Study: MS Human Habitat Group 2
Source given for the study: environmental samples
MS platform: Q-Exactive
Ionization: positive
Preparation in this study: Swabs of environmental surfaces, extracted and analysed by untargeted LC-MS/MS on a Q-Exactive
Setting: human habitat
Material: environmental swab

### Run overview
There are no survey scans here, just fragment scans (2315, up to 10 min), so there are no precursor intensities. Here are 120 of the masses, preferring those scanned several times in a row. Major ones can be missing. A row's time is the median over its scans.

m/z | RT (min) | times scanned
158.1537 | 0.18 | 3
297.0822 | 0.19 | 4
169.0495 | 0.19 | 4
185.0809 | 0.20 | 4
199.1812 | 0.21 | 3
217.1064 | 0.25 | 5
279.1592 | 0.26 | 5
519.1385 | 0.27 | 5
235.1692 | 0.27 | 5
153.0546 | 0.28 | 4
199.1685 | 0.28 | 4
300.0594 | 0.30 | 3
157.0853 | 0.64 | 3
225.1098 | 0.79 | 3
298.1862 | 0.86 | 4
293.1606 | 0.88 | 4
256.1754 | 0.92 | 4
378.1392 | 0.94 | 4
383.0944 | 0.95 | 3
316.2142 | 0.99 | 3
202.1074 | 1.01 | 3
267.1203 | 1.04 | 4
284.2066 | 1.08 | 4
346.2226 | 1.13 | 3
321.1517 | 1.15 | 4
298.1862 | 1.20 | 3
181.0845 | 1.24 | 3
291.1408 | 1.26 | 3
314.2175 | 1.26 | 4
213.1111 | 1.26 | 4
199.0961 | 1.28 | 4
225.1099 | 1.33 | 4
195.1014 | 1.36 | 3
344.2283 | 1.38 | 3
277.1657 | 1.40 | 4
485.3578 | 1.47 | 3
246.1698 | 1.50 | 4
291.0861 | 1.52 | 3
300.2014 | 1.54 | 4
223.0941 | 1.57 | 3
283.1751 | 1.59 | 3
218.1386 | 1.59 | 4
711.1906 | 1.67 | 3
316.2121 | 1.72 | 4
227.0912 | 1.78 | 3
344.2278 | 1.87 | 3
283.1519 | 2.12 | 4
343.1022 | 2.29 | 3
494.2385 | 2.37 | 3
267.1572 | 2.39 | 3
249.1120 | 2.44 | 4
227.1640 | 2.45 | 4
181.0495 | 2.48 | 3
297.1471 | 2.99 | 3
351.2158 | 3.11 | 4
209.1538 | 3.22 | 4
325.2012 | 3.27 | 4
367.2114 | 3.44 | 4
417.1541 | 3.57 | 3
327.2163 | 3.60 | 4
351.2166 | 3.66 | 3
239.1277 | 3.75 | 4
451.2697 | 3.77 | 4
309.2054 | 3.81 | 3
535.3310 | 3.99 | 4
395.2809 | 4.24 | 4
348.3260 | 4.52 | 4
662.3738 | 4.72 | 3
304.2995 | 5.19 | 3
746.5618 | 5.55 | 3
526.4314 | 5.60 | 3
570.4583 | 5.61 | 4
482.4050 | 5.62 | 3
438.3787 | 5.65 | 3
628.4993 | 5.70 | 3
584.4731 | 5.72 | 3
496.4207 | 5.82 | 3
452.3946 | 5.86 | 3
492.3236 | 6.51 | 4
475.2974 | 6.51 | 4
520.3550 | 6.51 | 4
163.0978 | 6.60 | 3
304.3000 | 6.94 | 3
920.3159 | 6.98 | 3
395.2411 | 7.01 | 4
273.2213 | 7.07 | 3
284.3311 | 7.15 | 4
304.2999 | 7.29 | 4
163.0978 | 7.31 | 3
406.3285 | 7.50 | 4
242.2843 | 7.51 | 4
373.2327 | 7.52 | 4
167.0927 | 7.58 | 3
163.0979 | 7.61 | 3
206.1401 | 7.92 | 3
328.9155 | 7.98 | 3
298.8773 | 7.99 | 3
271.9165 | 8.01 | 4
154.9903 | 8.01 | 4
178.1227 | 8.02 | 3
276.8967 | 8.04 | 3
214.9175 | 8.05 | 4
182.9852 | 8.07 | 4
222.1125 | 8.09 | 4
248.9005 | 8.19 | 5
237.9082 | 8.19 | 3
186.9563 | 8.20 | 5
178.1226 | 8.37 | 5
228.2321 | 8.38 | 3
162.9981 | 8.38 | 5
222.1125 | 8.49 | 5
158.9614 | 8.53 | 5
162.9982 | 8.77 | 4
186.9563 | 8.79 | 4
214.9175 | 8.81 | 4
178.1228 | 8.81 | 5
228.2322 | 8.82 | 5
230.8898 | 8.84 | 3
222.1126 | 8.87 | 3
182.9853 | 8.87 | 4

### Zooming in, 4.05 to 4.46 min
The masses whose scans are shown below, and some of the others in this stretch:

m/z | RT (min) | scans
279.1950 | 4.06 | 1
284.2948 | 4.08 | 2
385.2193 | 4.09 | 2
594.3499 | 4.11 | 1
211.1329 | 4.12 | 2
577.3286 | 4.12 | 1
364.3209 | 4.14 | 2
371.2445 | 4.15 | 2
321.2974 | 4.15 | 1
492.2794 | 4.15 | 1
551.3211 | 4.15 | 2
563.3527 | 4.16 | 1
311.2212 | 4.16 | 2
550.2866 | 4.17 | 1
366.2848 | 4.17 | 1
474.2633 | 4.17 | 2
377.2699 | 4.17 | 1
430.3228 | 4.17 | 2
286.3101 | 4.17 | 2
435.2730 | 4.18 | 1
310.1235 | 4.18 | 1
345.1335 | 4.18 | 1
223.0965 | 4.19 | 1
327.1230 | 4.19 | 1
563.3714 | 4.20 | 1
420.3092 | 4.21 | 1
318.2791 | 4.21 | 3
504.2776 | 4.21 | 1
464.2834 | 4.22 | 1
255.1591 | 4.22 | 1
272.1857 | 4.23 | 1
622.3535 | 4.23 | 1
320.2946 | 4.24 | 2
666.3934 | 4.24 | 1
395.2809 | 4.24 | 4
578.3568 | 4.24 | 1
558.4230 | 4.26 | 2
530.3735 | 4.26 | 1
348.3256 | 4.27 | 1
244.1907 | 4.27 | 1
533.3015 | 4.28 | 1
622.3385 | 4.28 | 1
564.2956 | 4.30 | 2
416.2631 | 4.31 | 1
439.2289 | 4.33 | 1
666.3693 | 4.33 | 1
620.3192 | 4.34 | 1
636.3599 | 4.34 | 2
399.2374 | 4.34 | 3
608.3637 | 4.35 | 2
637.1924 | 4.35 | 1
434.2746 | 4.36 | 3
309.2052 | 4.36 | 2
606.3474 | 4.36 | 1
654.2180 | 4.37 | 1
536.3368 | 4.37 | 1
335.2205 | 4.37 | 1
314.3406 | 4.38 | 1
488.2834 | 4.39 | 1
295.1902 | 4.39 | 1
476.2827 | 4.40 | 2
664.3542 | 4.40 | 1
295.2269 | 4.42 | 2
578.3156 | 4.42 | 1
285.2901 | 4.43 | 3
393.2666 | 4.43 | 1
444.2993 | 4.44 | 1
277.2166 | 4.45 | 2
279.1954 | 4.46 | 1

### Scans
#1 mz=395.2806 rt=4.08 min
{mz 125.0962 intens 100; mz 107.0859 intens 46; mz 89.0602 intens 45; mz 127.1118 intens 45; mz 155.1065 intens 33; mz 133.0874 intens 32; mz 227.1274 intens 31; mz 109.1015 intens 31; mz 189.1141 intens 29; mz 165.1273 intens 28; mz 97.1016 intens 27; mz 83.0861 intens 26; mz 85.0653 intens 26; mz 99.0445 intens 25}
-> Composition C23H39O5+; not identified further. A better scan would help confirm this. Estimated probability 0.92.
Peaks: 227.1274 C12H19O4+ | 165.1273 C11H17O+ | 155.1065 C9H15O2+ | 127.1118 C8H15O+ | 125.0962 C8H13O+ | 109.1015 C8H13+ | 107.0859 C8H11+ | 99.0445 C5H7O2+ | 97.1016 C7H13+ | 85.0653 C5H9O+ | 83.0861 C6H11+

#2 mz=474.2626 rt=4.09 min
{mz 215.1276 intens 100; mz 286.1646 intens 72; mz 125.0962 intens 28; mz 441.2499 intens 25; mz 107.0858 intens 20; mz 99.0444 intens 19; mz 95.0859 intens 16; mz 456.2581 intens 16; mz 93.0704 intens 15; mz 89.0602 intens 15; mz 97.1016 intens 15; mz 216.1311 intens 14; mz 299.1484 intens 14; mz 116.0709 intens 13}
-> Small ions: 125.0962 C8H13O+, 116.0709 C5H10NO2+, 107.0858 C8H11+, 99.0444 C5H7O2+, 97.1016 C7H13+, 95.0859 C7H11+, 93.0704 C7H9+, 89.0602 C4H9O2+.

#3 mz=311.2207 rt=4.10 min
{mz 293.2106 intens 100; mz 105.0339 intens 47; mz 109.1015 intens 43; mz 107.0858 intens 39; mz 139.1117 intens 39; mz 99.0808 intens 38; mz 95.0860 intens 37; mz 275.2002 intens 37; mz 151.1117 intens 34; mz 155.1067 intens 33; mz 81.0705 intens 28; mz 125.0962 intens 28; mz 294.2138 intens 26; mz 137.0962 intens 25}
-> Composition C18H31O4+; not identified further. Estimated probability 1.00.
Peaks: 293.2106 C18H29O3+ (loss of H2O) | 275.2002 C18H27O2+ (loss of 2 H2O) | 155.1067 C9H15O2+ | 151.1117 C10H15O+ | 139.1117 C9H15O+ | 137.0962 C9H13O+ | 125.0962 C8H13O+ | 109.1015 C8H13+ | 107.0858 C8H11+ | 105.0339 C7H5O+ | 99.0808 C6H11O+ | 95.0860 C7H11+ | 81.0705 C6H9+

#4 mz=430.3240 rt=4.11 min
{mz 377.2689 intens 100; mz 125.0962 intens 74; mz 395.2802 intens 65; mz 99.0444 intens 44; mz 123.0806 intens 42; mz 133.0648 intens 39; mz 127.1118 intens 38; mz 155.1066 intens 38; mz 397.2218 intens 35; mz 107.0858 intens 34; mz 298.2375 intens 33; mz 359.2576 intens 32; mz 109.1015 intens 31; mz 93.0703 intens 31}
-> Small ions: 127.1118 C8H15O+, 125.0962 C8H13O+, 123.0806 C8H11O+, 109.1015 C8H13+, 107.0858 C8H11+, 99.0444 C5H7O2+, 93.0703 C7H9+.

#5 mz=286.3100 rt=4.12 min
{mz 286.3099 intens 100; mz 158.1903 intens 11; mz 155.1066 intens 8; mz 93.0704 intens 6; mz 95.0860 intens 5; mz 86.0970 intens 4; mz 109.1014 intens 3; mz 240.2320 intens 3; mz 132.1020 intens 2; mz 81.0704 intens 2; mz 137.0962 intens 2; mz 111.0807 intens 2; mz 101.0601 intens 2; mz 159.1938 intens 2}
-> Composition C18H40NO+; not identified further. A better scan would help confirm this.

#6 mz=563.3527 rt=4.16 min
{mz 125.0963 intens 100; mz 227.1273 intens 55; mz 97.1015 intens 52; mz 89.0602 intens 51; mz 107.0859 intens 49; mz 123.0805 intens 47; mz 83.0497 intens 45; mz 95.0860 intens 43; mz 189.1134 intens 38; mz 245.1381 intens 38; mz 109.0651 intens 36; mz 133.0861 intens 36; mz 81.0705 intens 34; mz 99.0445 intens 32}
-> Small ions: 125.0963 C8H13O+, 123.0805 C8H11O+, 109.0651 C7H9O+, 107.0859 C8H11+, 99.0445 C5H7O2+, 97.1015 C7H13+, 95.0860 C7H11+, 89.0602 C4H9O2+, 83.0497 C5H7O+, 81.0705 C6H9+. Often a marker: 89.0602 (polyethylene glycol unit); isomers are possible. Tentative formulas, best first: C27H51N2O10+, score 0.17.

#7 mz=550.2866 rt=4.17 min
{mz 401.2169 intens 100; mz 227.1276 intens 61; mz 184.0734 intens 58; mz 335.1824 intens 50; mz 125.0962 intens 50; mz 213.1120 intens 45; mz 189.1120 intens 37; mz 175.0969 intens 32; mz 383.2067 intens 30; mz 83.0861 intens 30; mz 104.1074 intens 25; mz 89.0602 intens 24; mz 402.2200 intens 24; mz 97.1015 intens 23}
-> Small ions: 125.0962 C8H13O+, 104.1074 C5H14NO+, 97.1015 C7H13+, 89.0602 C4H9O2+, 83.0861 C6H11+. Often a marker: 104.1074 (choline), 89.0602 (polyethylene glycol unit); isomers are possible.

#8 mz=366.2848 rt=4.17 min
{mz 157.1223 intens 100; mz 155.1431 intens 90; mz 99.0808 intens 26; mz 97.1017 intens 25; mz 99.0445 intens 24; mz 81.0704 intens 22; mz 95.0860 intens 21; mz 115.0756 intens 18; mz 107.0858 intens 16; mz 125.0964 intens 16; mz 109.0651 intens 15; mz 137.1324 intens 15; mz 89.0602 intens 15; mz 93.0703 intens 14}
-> Tentative formulas, best first: C18H40NO6+, score 0.78. The first would be C18H36O6 as [M+NH4]+. If C18H40NO6+: peaks explained: 157.1223 C9H17O2+, 155.1431 C10H19O+, 137.1324 C10H17+, 125.0964 C8H13O+, 115.0756 C6H11O2+, 109.0651 C7H9O+, 107.0858 C8H11+, 99.0808 C6H11O+, 99.0445 C5H7O2+, 97.1017 C7H13+, 95.0860 C7H11+, 93.0703 C7H9+, 89.0602 C4H9O2+, 81.0704 C6H9+.

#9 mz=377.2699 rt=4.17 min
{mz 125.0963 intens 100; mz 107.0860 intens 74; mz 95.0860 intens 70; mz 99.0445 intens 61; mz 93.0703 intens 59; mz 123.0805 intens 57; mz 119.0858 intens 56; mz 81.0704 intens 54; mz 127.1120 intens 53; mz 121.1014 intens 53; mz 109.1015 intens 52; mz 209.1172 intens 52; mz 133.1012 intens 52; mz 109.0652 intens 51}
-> Formula only (level 4): ion C23H37O4+; adduct uncertain.
Peaks: 209.1172 C12H17O3+ | 127.1120 C8H15O+ | 125.0963 C8H13O+ | 123.0805 C8H11O+ | 121.1014 C9H13+ | 119.0858 C9H11+ | 109.1015 C8H13+ | 109.0652 C7H9O+ | 107.0860 C8H11+ | 99.0445 C5H7O2+ | 95.0860 C7H11+ | 93.0703 C7H9+ | 81.0704 C6H9+

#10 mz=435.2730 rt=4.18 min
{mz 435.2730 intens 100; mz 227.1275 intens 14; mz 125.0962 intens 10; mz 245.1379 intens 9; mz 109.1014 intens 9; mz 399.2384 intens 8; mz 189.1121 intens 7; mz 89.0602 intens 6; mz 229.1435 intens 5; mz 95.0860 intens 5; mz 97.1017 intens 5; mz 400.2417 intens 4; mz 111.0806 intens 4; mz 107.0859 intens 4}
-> Small ions: 125.0962 C8H13O+, 111.0806 C7H11O+, 109.1014 C8H13+, 107.0859 C8H11+, 97.1017 C7H13+, 95.0860 C7H11+, 89.0602 C4H9O2+. Often a marker: 89.0602 (polyethylene glycol unit); isomers are possible.

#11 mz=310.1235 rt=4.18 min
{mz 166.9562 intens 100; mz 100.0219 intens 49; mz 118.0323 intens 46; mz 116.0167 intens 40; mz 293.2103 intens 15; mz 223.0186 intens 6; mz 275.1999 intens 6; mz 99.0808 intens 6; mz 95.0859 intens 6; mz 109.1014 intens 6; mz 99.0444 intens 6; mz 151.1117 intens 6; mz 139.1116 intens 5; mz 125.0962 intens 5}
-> Small ions: 125.0962 C8H13O+, 109.1014 C8H13+, 99.0808 C6H11O+, 99.0444 C5H7O2+, 95.0859 C7H11+.

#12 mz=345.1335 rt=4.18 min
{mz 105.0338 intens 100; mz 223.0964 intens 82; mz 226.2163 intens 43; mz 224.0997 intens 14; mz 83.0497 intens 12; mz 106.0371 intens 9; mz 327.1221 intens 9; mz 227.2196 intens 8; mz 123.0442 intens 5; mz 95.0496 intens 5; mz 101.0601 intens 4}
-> Tentatively O=C(OCC(CO)(CO)COC(=O)c1ccccc1)c1ccccc1 or a related isomer (C19H20O6, [M+H]+). Estimated probability 0.50. Likely class: Benzene and substituted derivatives.
Structure candidates for C19H20O6 [M+H]+, most likely first: 29% O=C(OCC(CO)(CO)COC(=O)c1ccccc1)c1ccccc1 | 71% something else
Peaks: 327.1221 C19H19O5+ (loss of H2O) | 223.0964 C12H15O4+ | 123.0442 C7H7O2+ | 105.0338 C7H5O+ | 95.0496 C6H7O+ | 83.0497 C5H7O+

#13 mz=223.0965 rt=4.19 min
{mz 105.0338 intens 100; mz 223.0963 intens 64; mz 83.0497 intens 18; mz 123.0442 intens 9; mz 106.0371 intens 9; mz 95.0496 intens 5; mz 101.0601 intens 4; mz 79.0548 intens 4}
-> Composition C12H15O4+; not identified further. Estimated probability 1.00. Likely class: Benzene and substituted derivatives.
Structure candidates, most likely first: 16% [3-(hydroxymethyl)oxetan-3-yl]methyl benzoate, O=C(OCC1(CO)COC1)c1ccccc1 as [M+H]+ | 7% [3-hydroxy-2,2-bis(hydroxymethyl)propyl] benzoate, O=C(OCC(CO)(CO)CO)c1ccccc1 as [M+H-H2O]+ | 77% something else
Peaks: 223.0963 precursor | 123.0442 C7H7O2+ | 105.0338 C7H5O+ | 101.0601 C5H9O2+ | 95.0496 C6H7O+ | 83.0497 C5H7O+

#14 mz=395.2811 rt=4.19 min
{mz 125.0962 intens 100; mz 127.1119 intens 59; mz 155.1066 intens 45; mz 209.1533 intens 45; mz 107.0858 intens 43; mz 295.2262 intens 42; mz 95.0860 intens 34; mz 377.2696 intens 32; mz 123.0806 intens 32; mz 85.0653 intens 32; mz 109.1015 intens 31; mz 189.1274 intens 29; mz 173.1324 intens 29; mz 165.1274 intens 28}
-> Mass differences fit H2O to 377.2696. Tentative formulas, best first: C23H39O5+, score 0.79. If C23H39O5+: assigned ions: 377.2696 C23H37O4+, 295.2262 C18H31O3+, 209.1533 C13H21O2+, 189.1274 C13H17O+, 173.1324 C13H17+, 165.1274 C11H17O+, 155.1066 C9H15O2+, 127.1119 C8H15O+, 125.0962 C8H13O+, 123.0806 C8H11O+, 109.1015 C8H13+, 107.0858 C8H11+, 95.0860 C7H11+, 85.0653 C5H9O+. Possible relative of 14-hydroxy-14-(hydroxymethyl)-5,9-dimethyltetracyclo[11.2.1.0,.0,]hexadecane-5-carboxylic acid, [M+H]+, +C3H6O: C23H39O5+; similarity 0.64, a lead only.

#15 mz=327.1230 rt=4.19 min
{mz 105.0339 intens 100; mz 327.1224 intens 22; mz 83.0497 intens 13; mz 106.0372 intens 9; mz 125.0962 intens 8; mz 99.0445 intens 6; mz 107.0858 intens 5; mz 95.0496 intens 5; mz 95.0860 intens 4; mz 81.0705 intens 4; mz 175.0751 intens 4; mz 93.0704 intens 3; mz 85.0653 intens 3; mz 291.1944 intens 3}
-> Elutes with scan 12, and the two masses fit one molecule, C19H20O6, as [M+H]+ there and [M+H-H2O]+ here. The ion is then C19H19O5+.
Peaks: 327.1224 precursor | 125.0962 C8H13O+ | 107.0858 C8H11+ | 105.0339 C7H5O+ | 99.0445 C5H7O2+ | 95.0860 C7H11+ | 95.0496 C6H7O+ | 83.0497 C5H7O+

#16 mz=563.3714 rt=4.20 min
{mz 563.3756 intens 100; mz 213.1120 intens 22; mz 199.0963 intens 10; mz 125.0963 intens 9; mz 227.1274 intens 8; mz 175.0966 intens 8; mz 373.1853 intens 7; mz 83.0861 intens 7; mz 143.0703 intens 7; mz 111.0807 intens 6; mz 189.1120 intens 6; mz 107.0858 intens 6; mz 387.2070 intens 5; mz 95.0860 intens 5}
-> Small ions: 143.0703 C7H11O3+, 125.0963 C8H13O+, 111.0807 C7H11O+, 107.0858 C8H11+, 95.0860 C7H11+, 83.0861 C6H11+.

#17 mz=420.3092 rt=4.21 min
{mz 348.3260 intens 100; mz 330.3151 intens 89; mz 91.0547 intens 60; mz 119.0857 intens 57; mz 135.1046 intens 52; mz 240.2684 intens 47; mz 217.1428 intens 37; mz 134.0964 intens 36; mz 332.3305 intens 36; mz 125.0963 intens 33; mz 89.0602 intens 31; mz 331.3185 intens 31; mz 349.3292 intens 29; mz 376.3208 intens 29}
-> Mass differences fit CO2 to 376.3208. Small ions: 134.0964 C9H12N+, 125.0963 C8H13O+, 119.0857 C9H11+, 91.0547 C7H7+, 89.0602 C4H9O2+. Often a marker: 91.0547 (benzyl or tropylium), 89.0602 (polyethylene glycol unit); isomers are possible.

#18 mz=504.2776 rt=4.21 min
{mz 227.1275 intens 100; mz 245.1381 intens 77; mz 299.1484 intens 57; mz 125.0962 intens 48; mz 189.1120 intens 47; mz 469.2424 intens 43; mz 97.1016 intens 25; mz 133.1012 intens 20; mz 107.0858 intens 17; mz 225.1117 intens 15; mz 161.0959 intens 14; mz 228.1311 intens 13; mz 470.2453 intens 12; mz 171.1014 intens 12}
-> Mass differences fit H2O + NH3 to 469.2424. Small ions: 125.0962 C8H13O+, 107.0858 C8H11+, 97.1016 C7H13+. Tentative formulas, best first: C24H42NO10+, score 0.14.

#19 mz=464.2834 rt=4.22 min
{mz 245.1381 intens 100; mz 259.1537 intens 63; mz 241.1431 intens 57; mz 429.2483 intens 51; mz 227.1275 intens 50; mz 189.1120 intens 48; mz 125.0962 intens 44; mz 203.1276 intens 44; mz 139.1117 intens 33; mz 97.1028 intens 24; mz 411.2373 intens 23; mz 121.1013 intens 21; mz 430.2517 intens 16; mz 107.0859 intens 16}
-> Best ion formula, uncertain: C22H42NO9+.
Peaks: 429.2483 C22H37O8+ (loss of H2O + NH3) | 411.2373 C22H35O7+ (loss of 2 H2O + NH3) | 259.1537 C13H23O5+ | 245.1381 C12H21O5+ | 241.1431 C13H21O4+ | 227.1275 C12H19O4+ | 203.1276 C10H19O4+ | 189.1120 C9H17O4+ | 139.1117 C9H15O+ | 125.0962 C8H13O+ | 121.1013 C9H13+ | 107.0859 C8H11+

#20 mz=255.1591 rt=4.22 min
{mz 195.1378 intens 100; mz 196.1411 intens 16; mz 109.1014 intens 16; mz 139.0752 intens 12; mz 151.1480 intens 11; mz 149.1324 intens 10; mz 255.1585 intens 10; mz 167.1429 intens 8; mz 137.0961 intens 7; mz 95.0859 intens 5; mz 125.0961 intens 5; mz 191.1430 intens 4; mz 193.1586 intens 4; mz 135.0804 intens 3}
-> Composition C14H23O4+; not identified further. Estimated probability 0.99.
Peaks: 255.1585 precursor | 195.1378 C12H19O2+ (loss of C2H4O2) | 191.1430 C13H19O+ (loss of CH2O2 + H2O) | 167.1429 C11H19O+ (loss of C3H4O3) | 151.1480 C11H19+ | 149.1324 C11H17+ | 139.0752 C8H11O2+ | 137.0961 C9H13O+ | 125.0961 C8H13O+ | 109.1014 C8H13+ | 95.0859 C7H11+

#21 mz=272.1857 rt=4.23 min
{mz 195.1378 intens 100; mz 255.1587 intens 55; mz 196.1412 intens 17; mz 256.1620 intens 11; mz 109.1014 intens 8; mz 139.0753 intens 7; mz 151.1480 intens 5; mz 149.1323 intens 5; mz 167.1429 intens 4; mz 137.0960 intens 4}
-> Composition C14H26NO4+; not identified further. Estimated probability 1.00.
Peaks: 255.1587 C14H23O4+ (loss of NH3) | 195.1378 C12H19O2+ (loss of C2H7NO2) | 167.1429 C11H19O+ | 151.1480 C11H19+ | 149.1323 C11H17+ | 139.0753 C8H11O2+ | 109.1014 C8H13+

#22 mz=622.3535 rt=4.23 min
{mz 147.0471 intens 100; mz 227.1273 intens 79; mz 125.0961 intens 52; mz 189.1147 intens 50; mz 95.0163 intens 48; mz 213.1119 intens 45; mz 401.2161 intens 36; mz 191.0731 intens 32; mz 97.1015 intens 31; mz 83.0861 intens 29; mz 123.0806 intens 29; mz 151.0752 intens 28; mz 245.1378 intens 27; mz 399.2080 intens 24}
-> Small ions: 125.0961 C8H13O+, 123.0806 C8H11O+, 97.1015 C7H13+, 83.0861 C6H11+.

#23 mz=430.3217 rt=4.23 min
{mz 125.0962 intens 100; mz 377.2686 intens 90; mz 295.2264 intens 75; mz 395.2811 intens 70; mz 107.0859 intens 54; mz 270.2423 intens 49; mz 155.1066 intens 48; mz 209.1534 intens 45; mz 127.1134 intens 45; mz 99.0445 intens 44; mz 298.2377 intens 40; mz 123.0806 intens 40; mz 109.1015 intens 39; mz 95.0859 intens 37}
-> Small ions: 125.0962 C8H13O+, 123.0806 C8H11O+, 109.1015 C8H13+, 107.0859 C8H11+, 99.0445 C5H7O2+, 95.0859 C7H11+.

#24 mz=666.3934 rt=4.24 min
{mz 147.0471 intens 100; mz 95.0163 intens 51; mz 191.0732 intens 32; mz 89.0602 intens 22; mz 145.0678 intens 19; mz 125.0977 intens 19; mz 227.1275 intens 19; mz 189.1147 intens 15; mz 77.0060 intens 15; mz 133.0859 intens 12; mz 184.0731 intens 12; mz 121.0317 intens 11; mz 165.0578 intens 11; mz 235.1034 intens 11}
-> Small ions: 89.0602 C4H9O2+. Often a marker: 89.0602 (polyethylene glycol unit); isomers are possible.

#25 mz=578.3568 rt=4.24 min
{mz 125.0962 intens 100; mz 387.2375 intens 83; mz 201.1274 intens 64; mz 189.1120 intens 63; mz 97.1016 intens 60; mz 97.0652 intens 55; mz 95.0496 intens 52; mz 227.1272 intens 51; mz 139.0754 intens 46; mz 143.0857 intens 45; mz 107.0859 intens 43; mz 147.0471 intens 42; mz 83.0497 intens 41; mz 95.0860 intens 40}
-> Small ions: 143.0857 C11H11+, 125.0962 C8H13O+, 107.0859 C8H11+, 97.1016 C7H13+, 97.0652 C6H9O+, 95.0860 C7H11+, 95.0496 C6H7O+, 83.0497 C5H7O+.

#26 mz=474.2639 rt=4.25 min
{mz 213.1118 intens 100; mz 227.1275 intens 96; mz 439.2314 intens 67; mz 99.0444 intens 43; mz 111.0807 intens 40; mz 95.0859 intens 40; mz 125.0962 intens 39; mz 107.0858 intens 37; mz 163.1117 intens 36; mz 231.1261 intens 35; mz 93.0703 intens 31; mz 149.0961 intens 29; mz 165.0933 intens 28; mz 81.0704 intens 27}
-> Small ions: 125.0962 C8H13O+, 111.0807 C7H11O+, 107.0858 C8H11+, 99.0444 C5H7O2+, 95.0859 C7H11+, 93.0703 C7H9+, 81.0704 C6H9+.

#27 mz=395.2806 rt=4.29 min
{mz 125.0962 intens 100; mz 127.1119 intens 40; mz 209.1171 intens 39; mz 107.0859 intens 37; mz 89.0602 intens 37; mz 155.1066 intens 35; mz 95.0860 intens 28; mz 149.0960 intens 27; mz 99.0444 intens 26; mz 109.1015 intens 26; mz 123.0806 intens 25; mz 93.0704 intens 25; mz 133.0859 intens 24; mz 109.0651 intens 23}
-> Tentative formulas, best first: C23H39O5+, score 0.85. If C23H39O5+: peaks explained: 209.1171 C12H17O3+, 155.1066 C9H15O2+, 149.0960 C10H13O+, 127.1119 C8H15O+, 125.0962 C8H13O+, 123.0806 C8H11O+, 109.1015 C8H13+, 109.0651 C7H9O+, 107.0859 C8H11+, 99.0444 C5H7O2+, 95.0860 C7H11+, 93.0704 C7H9+. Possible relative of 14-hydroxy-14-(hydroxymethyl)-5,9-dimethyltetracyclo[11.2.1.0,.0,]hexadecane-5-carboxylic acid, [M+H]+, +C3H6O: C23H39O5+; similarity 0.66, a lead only.

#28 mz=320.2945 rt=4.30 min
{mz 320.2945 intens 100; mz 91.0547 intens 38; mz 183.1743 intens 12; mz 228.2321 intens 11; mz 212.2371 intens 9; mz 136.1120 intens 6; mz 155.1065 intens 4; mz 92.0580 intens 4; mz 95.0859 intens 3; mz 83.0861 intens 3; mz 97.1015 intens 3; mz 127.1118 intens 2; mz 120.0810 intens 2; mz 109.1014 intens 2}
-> Composition C21H38NO+; not identified further. Estimated probability 1.00. Likely class: Benzene and substituted derivatives.
Peaks: 320.2945 precursor | 228.2321 C14H30NO+ (loss of C7H8) | 212.2371 C14H30N+ | 183.1743 C12H23O+ | 136.1120 C9H14N+ | 127.1118 C8H15O+ | 120.0810 C8H10N+ | 109.1014 C8H13+ | 97.1015 C7H13+ | 95.0859 C7H11+ | 91.0547 C7H7+ | 83.0861 C6H11+

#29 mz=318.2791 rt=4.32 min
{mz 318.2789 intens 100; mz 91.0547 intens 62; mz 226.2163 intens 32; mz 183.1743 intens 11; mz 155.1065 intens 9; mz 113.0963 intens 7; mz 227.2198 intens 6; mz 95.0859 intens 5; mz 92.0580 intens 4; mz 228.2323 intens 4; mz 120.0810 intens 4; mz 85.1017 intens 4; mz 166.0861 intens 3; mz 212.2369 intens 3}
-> Likely formula C21H36NO ([M]+, ion C21H36NO+). Estimated probability 0.87.
Structure candidates for C21H36NO [M]+, most likely first: 10% CC(=O)CCCCCCCCCC[N+](C)(C)Cc1ccccc1 (in silico) | 90% something else
Peaks: 318.2789 precursor | 228.2323 C14H30NO+ (loss of C7H6) | 226.2163 C14H28NO+ (loss of C7H8) | 212.2369 C14H30N+ | 183.1743 C12H23O+ | 120.0810 C8H10N+ | 113.0963 C7H13O+ | 95.0859 C7H11+ | 91.0547 C7H7+ | 85.1017 C6H13+

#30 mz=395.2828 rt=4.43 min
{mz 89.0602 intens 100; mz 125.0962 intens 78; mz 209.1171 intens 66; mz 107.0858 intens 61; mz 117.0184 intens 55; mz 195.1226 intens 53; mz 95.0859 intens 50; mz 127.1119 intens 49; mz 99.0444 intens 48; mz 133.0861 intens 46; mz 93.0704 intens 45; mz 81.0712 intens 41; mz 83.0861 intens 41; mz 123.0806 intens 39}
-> Small ions: 127.1119 C8H15O+, 125.0962 C8H13O+, 123.0806 C8H11O+, 107.0858 C8H11+, 99.0444 C5H7O2+, 95.0859 C7H11+, 93.0704 C7H9+, 89.0602 C4H9O2+, 83.0861 C6H11+. Often a marker: 89.0602 (polyethylene glycol unit); isomers are possible. Tentative formulas, best first: C20H43O5S+, score 0.10.

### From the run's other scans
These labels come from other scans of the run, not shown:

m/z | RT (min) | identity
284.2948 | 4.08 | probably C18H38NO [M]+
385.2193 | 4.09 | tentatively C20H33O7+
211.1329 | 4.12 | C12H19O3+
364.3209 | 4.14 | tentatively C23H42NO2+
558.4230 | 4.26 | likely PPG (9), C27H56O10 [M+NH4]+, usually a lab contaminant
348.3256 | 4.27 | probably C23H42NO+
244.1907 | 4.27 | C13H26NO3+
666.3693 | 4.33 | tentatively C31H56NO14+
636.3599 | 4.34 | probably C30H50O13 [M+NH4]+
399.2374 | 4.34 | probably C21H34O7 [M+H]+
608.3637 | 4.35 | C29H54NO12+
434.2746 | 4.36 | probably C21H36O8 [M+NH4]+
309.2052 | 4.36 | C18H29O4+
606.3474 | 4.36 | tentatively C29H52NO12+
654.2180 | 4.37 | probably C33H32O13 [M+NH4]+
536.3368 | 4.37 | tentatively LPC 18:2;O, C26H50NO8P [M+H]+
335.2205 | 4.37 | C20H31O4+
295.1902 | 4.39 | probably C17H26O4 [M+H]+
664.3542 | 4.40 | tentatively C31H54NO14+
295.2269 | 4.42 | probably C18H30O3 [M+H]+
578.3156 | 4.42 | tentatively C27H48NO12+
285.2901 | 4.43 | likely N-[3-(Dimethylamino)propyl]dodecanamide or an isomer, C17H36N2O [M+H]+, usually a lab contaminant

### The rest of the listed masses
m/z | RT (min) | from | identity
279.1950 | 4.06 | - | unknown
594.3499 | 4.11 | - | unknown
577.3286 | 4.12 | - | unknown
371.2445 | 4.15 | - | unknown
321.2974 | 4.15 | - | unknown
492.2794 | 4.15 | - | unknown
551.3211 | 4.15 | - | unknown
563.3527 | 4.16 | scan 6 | unknown
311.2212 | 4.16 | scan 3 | C18H31O4+
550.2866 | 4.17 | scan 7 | unknown
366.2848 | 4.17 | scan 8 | unknown
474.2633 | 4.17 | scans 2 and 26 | unknown
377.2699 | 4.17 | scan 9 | C23H37O4+
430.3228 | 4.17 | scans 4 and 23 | unknown
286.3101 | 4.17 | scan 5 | probably C18H40NO+
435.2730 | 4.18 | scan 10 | unknown
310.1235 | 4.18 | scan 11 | unknown
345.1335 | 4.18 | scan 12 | tentatively O=C(OCC(CO)(CO)COC(=O)c1ccccc1)c1ccccc1 or an isomer, C19H20O6 [M+H]+, usually a lab contaminant
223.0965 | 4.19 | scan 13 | C12H15O4+
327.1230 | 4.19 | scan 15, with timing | probably [M+H-H2O]+ of the molecule that gives 345.1335 (tentatively O=C(OCC(CO)(CO)COC(=O)c1ccccc1)c1ccccc1 or an isomer), usually a lab contaminant
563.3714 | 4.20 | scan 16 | unknown
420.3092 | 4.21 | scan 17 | unknown
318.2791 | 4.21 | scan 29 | probably C21H36NO [M]+
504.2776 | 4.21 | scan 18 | unknown
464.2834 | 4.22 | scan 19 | tentatively C22H42NO9+
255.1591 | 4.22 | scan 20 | C14H23O4+
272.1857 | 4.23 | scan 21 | C14H26NO4+
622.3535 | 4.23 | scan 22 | unknown
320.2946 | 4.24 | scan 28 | C21H38NO+
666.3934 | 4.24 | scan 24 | unknown
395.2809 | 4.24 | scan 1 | probably C23H39O5+
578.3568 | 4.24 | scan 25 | unknown
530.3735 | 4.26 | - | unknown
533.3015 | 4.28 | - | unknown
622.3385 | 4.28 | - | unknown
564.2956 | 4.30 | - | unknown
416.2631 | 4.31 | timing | probably [M+NH4]+ of the molecule that gives 399.2374 (C21H34O7)
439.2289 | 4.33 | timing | probably [M+Na]+ of the molecule that gives 434.2746 (C21H36O8)
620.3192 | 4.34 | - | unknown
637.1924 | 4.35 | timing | probably [M+H]+ of the molecule that gives 654.2180 (C33H32O13)
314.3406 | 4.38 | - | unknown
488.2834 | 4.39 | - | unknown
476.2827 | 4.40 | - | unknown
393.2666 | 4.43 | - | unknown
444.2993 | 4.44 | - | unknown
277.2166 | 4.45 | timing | probably [M+H-H2O]+ of the molecule that gives 295.2269 (C18H30O3)
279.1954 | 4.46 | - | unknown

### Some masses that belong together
- At 4.18 min, 2 masses probably come from one molecule, tentatively O=C(OCC(CO)(CO)COC(=O)c1ccccc1)c1ccccc1 or an isomer (C19H20O6), usually a lab contaminant: 345.1335 [M+H]+ and 327.1230 [M+H-H2O]+.
- At 4.34 min, 2 masses probably come from one molecule, C21H34O7: 399.2374 [M+H]+ and 416.2631 [M+NH4]+.
- At 4.36 min, 2 masses probably come from one molecule, C21H36O8: 434.2746 [M+NH4]+ and 439.2289 [M+Na]+.
- At 4.37 min, 2 masses probably come from one molecule, C33H32O13: 654.2180 [M+NH4]+ and 637.1924 [M+H]+.
- At 4.42 min, 2 masses probably come from one molecule, C18H30O3: 295.2269 [M+H]+ and 277.2166 [M+H-H2O]+.